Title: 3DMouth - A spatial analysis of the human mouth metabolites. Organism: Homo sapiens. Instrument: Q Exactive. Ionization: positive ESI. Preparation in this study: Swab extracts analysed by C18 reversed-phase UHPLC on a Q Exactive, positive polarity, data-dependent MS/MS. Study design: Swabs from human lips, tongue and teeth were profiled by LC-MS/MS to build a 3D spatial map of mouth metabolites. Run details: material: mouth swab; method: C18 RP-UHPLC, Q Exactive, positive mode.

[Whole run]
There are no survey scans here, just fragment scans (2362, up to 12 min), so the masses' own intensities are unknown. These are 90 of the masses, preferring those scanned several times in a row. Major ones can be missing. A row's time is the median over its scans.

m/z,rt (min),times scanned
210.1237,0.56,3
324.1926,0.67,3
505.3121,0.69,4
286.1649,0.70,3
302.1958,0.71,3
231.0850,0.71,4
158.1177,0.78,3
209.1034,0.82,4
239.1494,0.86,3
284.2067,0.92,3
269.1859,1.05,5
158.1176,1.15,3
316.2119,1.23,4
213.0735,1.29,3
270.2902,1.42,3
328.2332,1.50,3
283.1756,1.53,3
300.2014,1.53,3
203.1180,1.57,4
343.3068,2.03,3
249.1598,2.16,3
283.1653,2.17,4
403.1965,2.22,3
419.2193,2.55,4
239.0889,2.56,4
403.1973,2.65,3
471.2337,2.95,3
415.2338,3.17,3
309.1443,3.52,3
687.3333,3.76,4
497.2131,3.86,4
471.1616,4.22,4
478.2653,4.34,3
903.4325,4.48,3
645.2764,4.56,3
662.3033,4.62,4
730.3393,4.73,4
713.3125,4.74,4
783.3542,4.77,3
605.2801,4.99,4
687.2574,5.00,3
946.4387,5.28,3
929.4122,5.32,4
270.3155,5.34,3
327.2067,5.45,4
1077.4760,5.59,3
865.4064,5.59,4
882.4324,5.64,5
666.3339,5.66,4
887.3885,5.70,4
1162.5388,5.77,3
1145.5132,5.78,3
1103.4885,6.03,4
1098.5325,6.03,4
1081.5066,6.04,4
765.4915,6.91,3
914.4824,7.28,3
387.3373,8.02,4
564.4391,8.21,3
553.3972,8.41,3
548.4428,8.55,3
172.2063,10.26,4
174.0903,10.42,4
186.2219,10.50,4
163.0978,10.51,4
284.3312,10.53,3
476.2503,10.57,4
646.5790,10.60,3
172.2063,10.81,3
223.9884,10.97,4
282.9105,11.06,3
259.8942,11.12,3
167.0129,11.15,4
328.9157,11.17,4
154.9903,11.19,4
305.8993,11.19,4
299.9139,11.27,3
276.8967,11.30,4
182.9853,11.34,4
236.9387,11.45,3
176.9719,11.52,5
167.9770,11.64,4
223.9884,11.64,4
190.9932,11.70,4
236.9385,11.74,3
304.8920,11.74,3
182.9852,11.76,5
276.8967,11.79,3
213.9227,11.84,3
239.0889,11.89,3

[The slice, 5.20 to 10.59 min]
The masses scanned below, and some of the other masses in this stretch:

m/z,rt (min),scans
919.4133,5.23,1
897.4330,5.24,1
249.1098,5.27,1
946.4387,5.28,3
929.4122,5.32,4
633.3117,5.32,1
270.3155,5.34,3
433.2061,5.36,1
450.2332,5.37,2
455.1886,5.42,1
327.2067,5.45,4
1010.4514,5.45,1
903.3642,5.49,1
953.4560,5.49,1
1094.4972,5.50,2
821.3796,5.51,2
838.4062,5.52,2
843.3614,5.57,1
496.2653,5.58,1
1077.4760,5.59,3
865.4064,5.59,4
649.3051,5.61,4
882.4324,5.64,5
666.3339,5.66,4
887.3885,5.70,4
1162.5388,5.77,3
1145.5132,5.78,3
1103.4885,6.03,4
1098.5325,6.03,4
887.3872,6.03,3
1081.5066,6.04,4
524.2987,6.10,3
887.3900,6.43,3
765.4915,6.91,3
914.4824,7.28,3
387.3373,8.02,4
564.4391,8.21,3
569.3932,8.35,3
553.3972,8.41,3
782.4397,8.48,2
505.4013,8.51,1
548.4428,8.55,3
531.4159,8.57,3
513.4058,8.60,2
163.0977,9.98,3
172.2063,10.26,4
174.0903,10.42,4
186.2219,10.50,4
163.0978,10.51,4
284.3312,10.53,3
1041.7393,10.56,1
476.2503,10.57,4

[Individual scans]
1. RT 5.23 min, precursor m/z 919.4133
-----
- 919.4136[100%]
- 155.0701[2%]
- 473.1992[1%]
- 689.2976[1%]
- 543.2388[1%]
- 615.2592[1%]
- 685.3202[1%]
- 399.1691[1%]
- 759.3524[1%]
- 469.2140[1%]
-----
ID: Likely formula C41H68O21 ([M+Na]+, ion C41H68NaO21+). This ion alone may not settle the call. Confidence 0.83.

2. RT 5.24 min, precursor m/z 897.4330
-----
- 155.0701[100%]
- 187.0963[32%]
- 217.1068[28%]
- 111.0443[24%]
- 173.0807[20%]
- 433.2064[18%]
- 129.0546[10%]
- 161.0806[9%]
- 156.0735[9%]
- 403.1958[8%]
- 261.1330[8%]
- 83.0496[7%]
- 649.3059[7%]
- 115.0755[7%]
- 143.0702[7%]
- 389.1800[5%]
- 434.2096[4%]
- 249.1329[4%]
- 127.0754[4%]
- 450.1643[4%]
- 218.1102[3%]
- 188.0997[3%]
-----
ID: Comes out with scan 1, and the two masses fit one molecule, C41H68O21, as [M+Na]+ there and [M+H]+ here. So this ion is probably C41H69O21+.
Annotated peaks: 649.3059 C30H49O15+ | 261.1330 C12H21O6+ | 217.1068 C10H17O5+ | 187.0963 C9H15O4+ | 161.0806 C7H13O4+ | 143.0702 C7H11O3+ | 129.0546 C6H9O3+ | 115.0755 C6H11O2+ | 111.0443 C6H7O2+ | 83.0496 C5H7O+

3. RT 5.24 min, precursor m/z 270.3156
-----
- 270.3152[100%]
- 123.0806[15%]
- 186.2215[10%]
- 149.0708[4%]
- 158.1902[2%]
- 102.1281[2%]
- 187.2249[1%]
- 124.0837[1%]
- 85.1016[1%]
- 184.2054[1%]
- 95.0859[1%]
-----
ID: Composition C18H40N+; not identified further.

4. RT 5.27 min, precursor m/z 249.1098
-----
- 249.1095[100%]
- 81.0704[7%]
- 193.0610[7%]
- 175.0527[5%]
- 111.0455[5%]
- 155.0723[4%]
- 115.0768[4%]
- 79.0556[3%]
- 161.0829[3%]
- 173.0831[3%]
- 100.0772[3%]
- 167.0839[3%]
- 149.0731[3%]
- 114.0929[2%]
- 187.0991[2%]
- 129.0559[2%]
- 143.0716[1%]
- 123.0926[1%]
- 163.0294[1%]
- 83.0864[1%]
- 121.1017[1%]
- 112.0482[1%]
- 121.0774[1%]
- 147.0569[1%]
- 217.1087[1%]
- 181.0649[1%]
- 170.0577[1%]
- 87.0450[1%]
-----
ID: Likely formula C12H18O4 ([M+Na]+, ion C12H18NaO4+). Confidence 0.88.
Annotated peaks: 249.1095 C12H18NaO4+ precursor | 187.0991 C9H15O4+ | 161.0829 C7H13O4+ | 143.0716 C7H11O3+ | 129.0559 C6H9O3+ | 121.1017 C9H13+ | 115.0768 C6H11O2+ | 111.0455 C6H7O2+ | 87.0450 C4H7O2+ | 83.0864 C6H11+ | 81.0704 C6H9+ | 79.0556 C6H7+

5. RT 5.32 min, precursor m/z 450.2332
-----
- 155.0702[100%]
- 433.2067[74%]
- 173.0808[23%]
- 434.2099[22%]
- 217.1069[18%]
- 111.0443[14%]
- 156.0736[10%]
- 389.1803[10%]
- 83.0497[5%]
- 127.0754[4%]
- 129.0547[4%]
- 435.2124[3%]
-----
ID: Likely 1,4,7,14,17,20-hexaoxacyclohexacosane-8,13,21,26-tetrone, O=C1CCCCC(=O)OCCOCCOC(=O)CCCCC(=O)OCCOCCO1 (C20H32O10, [M+NH4]+). Confidence 0.74. Class: Carboxylic acids and derivatives.
Structure candidates for C20H32O10 [M+NH4]+, most likely first: 1,4,7,14,17,20-hexaoxacyclohexacosane-8,13,21,26-tetrone, O=C1CCCCC(=O)OCCOCCOC(=O)CCCCC(=O)OCCOCCO1: 74% | none of these: 26%
Annotated peaks: 433.2067 C20H33O10+ | 389.1803 C18H29O9+ | 217.1069 C10H17O5+ | 111.0443 C6H7O2+ | 83.0497 C5H7O+

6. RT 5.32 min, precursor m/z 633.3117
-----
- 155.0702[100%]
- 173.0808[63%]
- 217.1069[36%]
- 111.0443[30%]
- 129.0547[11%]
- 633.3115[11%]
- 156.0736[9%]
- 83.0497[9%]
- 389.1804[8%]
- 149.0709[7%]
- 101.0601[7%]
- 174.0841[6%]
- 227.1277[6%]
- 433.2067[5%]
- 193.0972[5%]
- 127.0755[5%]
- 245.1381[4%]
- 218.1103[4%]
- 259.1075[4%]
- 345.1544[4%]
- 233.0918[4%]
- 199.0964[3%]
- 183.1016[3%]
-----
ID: Tentative composition C30H49O14+. Confidence 0.69.
Annotated peaks: 633.3115 C30H49O14+ precursor | 433.2067 C20H33O10+ | 389.1804 C18H29O9+ | 245.1381 C12H21O5+ | 227.1277 C12H19O4+ | 217.1069 C10H17O5+ | 129.0547 C6H9O3+ | 127.0755 C7H11O2+ | 111.0443 C6H7O2+ | 101.0601 C5H9O2+ | 83.0497 C5H7O+

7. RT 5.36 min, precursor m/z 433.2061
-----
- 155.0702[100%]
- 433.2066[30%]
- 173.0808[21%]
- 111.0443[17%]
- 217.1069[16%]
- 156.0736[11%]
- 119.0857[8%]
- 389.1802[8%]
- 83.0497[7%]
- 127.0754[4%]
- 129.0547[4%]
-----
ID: Tentatively 1,4,7,14,17,20-hexaoxacyclohexacosane-8,13,21,26-tetrone, O=C1CCCCC(=O)OCCOCCOC(=O)CCCCC(=O)OCCOCCO1 (C20H32O10, [M+H]+). Confidence 0.67. Class: Carboxylic acids and derivatives.
Structure candidates for C20H32O10 [M+H]+, most likely first: 1,4,7,14,17,20-hexaoxacyclohexacosane-8,13,21,26-tetrone, O=C1CCCCC(=O)OCCOCCOC(=O)CCCCC(=O)OCCOCCO1: 67% | none of these: 33%
Annotated peaks: 433.2066 C20H33O10+ precursor | 389.1802 C18H29O9+ | 217.1069 C10H17O5+ | 127.0754 C7H11O2+ | 119.0857 C9H11+ | 111.0443 C6H7O2+ | 83.0497 C5H7O+

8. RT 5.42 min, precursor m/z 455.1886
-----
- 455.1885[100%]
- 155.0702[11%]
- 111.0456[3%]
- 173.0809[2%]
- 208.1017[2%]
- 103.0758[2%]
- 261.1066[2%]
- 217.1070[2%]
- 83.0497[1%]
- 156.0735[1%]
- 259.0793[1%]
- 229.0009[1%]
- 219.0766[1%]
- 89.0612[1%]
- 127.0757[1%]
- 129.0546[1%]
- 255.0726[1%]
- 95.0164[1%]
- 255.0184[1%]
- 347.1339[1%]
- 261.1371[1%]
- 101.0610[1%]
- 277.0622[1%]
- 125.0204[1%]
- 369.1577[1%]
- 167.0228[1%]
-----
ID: [M+Na]+ of C20H32O10; a weak lead is 1,4,7,14,17,20-hexaoxacyclohexacosane-8,13,21,26-tetrone, O=C1CCCCC(=O)OCCOCCOC(=O)CCCCC(=O)OCCOCCO1 or something close to it. This ion alone may not settle the call. Confidence 0.51.
Annotated peaks: 455.1885 C20H32NaO10+ precursor | 369.1577 C18H25O8+ | 255.0726 C8H15O9+ | 229.0009 C8H5O8+ | 129.0546 C6H9O3+ | 127.0757 C7H11O2+ | 125.0204 C4H6NaO3+ | 111.0456 C6H7O2+ | 103.0758 C5H11O2+ | 101.0610 C5H9O2+ | 89.0612 C4H9O2+ | 83.0497 C5H7O+

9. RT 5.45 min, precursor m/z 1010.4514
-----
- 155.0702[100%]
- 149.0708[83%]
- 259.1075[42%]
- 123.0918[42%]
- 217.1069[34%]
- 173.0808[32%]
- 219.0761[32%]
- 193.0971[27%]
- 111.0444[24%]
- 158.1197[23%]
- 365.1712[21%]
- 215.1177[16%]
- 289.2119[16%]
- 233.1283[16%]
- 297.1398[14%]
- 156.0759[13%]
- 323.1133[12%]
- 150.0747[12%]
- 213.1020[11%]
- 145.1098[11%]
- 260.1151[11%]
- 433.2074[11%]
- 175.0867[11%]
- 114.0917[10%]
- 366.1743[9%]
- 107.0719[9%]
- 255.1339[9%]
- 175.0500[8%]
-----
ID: By mass alone: 158.1197 C8H16NO2+. No confident formula. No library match.

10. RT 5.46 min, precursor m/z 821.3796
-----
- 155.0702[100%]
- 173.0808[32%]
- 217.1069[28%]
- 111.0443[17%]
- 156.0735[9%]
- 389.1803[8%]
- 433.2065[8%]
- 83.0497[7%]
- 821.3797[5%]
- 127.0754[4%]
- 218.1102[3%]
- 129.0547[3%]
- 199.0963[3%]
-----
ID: Tentative composition C38H61O19+. Confidence 0.58.
Structure candidates for C38H60O19 [M+H]+, most likely first: O=C1CCCCC(=O)OCCOCCOC(=O)CCCCC(=O)OCCOC(=O)CCCCC(=O)OCCOCCOC(=O)CCCCC(=O)OCCOCCO1 (in silico): 18% | none of these: 82%
Annotated peaks: 821.3797 C38H61O19+ precursor | 217.1069 C10H17O5+ | 127.0754 C7H11O2+ | 111.0443 C6H7O2+ | 83.0497 C5H7O+

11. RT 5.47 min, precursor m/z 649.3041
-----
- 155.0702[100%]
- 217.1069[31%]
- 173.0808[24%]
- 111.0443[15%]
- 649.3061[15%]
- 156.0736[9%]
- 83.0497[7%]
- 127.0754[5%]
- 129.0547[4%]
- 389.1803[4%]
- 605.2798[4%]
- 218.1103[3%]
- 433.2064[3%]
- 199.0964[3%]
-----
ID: Tentative composition C30H49O15+. Confidence 0.66.
Structure candidates for C30H48O15 [M+H]+, most likely first: O=C1CCCCC(=O)OCCOCCOC(=O)CCCCC(=O)OCCOCCOC(=O)CCCCC(=O)OCCOCCO1 (in silico): 22% | none of these: 78%
Annotated peaks: 649.3061 C30H49O15+ precursor | 217.1069 C10H17O5+ | 129.0547 C6H9O3+ | 127.0754 C7H11O2+ | 111.0443 C6H7O2+ | 83.0497 C5H7O+

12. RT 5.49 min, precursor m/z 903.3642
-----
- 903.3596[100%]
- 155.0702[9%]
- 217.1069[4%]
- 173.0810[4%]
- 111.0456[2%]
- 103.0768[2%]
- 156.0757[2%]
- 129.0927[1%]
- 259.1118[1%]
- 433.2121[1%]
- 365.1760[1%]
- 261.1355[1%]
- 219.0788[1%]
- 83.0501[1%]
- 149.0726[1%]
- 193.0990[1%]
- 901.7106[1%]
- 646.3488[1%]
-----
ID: Likely formula C40H64O20 ([M+K]+, ion C40H64KO20+). This ion alone may not settle the call. Confidence 0.82.
Annotated peaks: 903.3596 C40H64KO20+ precursor | 261.1355 C12H21O6+ | 217.1069 C10H17O5+ | 193.0990 C10H18KO+ | 149.0726 C8H14K+ | 129.0927 C7H13O2+ | 111.0456 C6H7O2+ | 103.0768 C5H11O2+ | 83.0501 C5H7O+

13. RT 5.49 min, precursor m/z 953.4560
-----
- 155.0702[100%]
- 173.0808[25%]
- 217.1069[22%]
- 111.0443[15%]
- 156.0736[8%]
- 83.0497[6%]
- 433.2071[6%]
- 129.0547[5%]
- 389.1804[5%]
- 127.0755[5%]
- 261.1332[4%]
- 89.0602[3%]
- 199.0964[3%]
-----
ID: Tentative composition C44H73O22+. This ion alone may not settle the call. Confidence 0.69.
Annotated peaks: 261.1332 C12H21O6+ | 217.1069 C10H17O5+ | 129.0547 C6H9O3+ | 127.0755 C7H11O2+ | 111.0443 C6H7O2+ | 83.0497 C5H7O+

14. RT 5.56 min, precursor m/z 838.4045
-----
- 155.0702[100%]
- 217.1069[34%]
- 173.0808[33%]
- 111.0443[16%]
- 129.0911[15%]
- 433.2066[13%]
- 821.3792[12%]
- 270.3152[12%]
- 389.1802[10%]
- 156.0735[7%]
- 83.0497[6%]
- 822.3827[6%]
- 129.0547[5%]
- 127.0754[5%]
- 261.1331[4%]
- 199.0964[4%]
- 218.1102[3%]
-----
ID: Likely formula C38H60O19 ([M+NH4]+, ion C38H64NO19+). Confidence 0.89.
Annotated peaks: 822.3827 C37H60NO19+ | 821.3792 C38H61O19+ | 270.3152 C18H40N+ | 261.1331 C12H21O6+ | 217.1069 C10H17O5+ | 129.0911 C7H13O2+ | 129.0547 C6H9O3+ | 127.0754 C7H11O2+ | 111.0443 C6H7O2+ | 83.0497 C5H7O+

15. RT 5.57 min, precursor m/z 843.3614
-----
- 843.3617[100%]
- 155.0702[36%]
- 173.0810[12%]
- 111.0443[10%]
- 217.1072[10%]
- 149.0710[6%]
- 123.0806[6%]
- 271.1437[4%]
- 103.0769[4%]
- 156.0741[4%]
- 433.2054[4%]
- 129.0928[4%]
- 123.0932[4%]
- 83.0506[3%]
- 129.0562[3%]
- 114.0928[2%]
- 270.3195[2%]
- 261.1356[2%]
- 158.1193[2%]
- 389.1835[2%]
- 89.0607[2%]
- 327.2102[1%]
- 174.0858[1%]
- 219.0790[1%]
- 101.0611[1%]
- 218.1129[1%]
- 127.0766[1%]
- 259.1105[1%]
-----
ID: Appears at about the same time as scan 14, and the two masses fit one molecule, C38H60O19, as [M+NH4]+ there and [M+Na]+ here. So this ion is probably C38H60NaO19+.
Annotated peaks: 843.3617 C38H60NaO19+ precursor | 261.1356 C12H21O6+ | 129.0928 C7H13O2+ | 129.0562 C6H9O3+ | 123.0806 C8H11O+ | 111.0443 C6H7O2+ | 103.0769 C5H11O2+ | 89.0607 C4H9O2+ | 83.0506 C5H7O+

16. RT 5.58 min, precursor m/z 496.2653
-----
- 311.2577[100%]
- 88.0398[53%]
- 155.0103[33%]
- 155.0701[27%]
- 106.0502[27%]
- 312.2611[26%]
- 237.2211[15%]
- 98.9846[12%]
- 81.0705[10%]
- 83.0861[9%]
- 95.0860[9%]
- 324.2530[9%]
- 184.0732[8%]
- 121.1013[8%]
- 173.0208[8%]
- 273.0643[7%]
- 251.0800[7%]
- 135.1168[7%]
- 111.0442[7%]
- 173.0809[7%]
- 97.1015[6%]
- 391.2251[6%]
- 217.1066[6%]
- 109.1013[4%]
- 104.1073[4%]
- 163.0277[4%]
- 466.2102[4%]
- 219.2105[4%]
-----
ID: Tentatively the lipid LPS 16:1 (C22H42NO9P, [M+H]+). Confidence 0.53.
Annotated peaks: 391.2251 C19H36O6P+ | 324.2530 C19H34NO3+ | 311.2577 C19H35O3+ | 237.2211 C16H29O+ | 219.2105 C16H27+ | 217.1066 C10H17O5+ | 184.0732 C5H15NO4P+ | 173.0208 C3H10O6P+ | 155.0103 C3H8O5P+ | 135.1168 C10H15+ | 121.1013 C9H13+ | 111.0442 C6H7O2+ | 109.1013 C8H13+ | 106.0502 C3H8NO3+ | 104.1073 C5H14NO+ | 98.9846 H4O4P+ | 97.1015 C7H13+ | 95.0860 C7H11+ | 88.0398 C3H6NO2+ | 83.0861 C6H11+ | 81.0705 C6H9+

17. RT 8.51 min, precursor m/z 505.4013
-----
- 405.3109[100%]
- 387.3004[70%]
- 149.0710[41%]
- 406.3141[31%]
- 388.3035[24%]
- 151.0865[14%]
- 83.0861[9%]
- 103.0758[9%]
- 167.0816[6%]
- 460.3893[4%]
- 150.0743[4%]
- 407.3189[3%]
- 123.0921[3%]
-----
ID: By mass alone: 83.0861 C6H11+. Candidate ion formulas, none certain: C30H53N2O4+ 0.40. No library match.

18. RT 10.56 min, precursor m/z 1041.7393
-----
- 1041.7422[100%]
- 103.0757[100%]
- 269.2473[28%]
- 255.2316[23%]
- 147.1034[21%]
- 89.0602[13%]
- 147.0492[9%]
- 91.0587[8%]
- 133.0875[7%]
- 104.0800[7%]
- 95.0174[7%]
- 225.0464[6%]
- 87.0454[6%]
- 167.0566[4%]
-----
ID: By mass alone: 89.0602 C4H9O2+, 87.0454 C4H7O2+. No confident formula. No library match.

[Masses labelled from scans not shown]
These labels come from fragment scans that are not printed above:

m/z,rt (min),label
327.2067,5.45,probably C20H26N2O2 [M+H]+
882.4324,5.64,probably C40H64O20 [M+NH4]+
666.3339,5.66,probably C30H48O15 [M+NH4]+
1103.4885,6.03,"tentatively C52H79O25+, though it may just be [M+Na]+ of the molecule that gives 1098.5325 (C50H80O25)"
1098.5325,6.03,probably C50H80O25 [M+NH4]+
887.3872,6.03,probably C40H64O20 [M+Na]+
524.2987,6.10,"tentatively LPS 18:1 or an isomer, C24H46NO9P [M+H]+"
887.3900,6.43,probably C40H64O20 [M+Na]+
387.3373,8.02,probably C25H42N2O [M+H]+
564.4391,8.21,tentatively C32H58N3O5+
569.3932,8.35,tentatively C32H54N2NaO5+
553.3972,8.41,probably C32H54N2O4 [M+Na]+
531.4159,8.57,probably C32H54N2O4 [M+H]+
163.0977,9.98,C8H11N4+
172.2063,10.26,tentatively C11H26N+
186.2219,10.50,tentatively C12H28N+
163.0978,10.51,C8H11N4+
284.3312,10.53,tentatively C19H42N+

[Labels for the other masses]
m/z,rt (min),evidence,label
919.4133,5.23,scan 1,probably C41H68O21 [M+Na]+
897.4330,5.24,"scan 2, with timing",probably [M+H]+ of the molecule that gives 919.4133 (C41H68O21)
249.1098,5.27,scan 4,probably C12H18O4 [M+Na]+
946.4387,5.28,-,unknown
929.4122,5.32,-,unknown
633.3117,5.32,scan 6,tentatively C30H49O14+
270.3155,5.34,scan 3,probably C18H40N+
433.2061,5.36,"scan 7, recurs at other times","tentatively 1,4,7,14,17,20-hexaoxacyclohexacosane-8,13,21,26-tetrone, C20H32O10 [M+H]+, usually a lab contaminant (perhaps background, or a peak's tail)"
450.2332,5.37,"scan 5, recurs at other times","likely 1,4,7,14,17,20-hexaoxacyclohexacosane-8,13,21,26-tetrone, C20H32O10 [M+NH4]+, usually a lab contaminant (perhaps background, or a peak's tail)"
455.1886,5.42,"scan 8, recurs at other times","tentatively 1,4,7,14,17,20-hexaoxacyclohexacosane-8,13,21,26-tetrone or an isomer, C20H32O10 [M+Na]+, usually a lab contaminant (perhaps background, or a peak's tail)"
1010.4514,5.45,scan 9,unknown
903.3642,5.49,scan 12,probably C40H64O20 [M+K]+
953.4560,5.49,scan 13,tentatively C44H73O22+
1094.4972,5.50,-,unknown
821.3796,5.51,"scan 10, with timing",probably [M+H]+ of the molecule that gives 838.4062 (C38H60O19)
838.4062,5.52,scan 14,probably C38H60O19 [M+NH4]+
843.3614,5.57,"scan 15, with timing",probably [M+Na]+ of the molecule that gives 838.4062 (C38H60O19)
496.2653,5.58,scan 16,"tentatively LPS 16:1, C22H42NO9P [M+H]+"
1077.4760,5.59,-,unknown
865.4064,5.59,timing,probably [M+H]+ of the molecule that gives 882.4324 (C40H64O20)
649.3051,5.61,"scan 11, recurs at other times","tentatively C30H49O15+ (perhaps background, or a peak's tail)"
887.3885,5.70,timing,probably [M+Na]+ of the molecule that gives 882.4324 (C40H64O20)
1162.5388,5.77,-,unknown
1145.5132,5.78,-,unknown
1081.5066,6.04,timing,probably [M+H]+ of the molecule that gives 1098.5325 (C50H80O25)
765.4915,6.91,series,"likely a PEG-type polymer or detergent, in a series with steps of C2H4O"
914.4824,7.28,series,"likely a PEG-type polymer or detergent, in a series with steps of C2H4O"
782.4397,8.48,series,"likely a PEG-type polymer or detergent, in a series with steps of C2H4O"
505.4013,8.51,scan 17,unknown
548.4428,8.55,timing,probably [M+NH4]+ of the molecule that gives 531.4159 (C32H54N2O4)
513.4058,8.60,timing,probably [M+H-H2O]+ of the molecule that gives 531.4159 (C32H54N2O4)
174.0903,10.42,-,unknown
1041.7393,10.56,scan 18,unknown
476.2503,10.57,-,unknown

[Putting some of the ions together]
- At 5.23 min, 2 masses probably come from one molecule, C41H68O21: 919.4133 [M+Na]+ and 897.4330 [M+H]+.
- At 5.52 min, 3 masses probably come from one molecule, C38H60O19: 838.4062 [M+NH4]+, 821.3796 [M+H]+ and 843.3614 [M+Na]+.
- At 5.64 min, 3 masses probably come from one molecule, C40H64O20: 882.4324 [M+NH4]+, 865.4064 [M+H]+ and 887.3885 [M+Na]+.
- At 6.03 min, 2 masses probably come from one molecule, C50H80O25: 1098.5325 [M+NH4]+ and 1081.5066 [M+H]+.
- At 8.57 min, 3 masses probably come from one molecule, C32H54N2O4: 531.4159 [M+H]+, 548.4428 [M+NH4]+ and 513.4058 [M+H-H2O]+.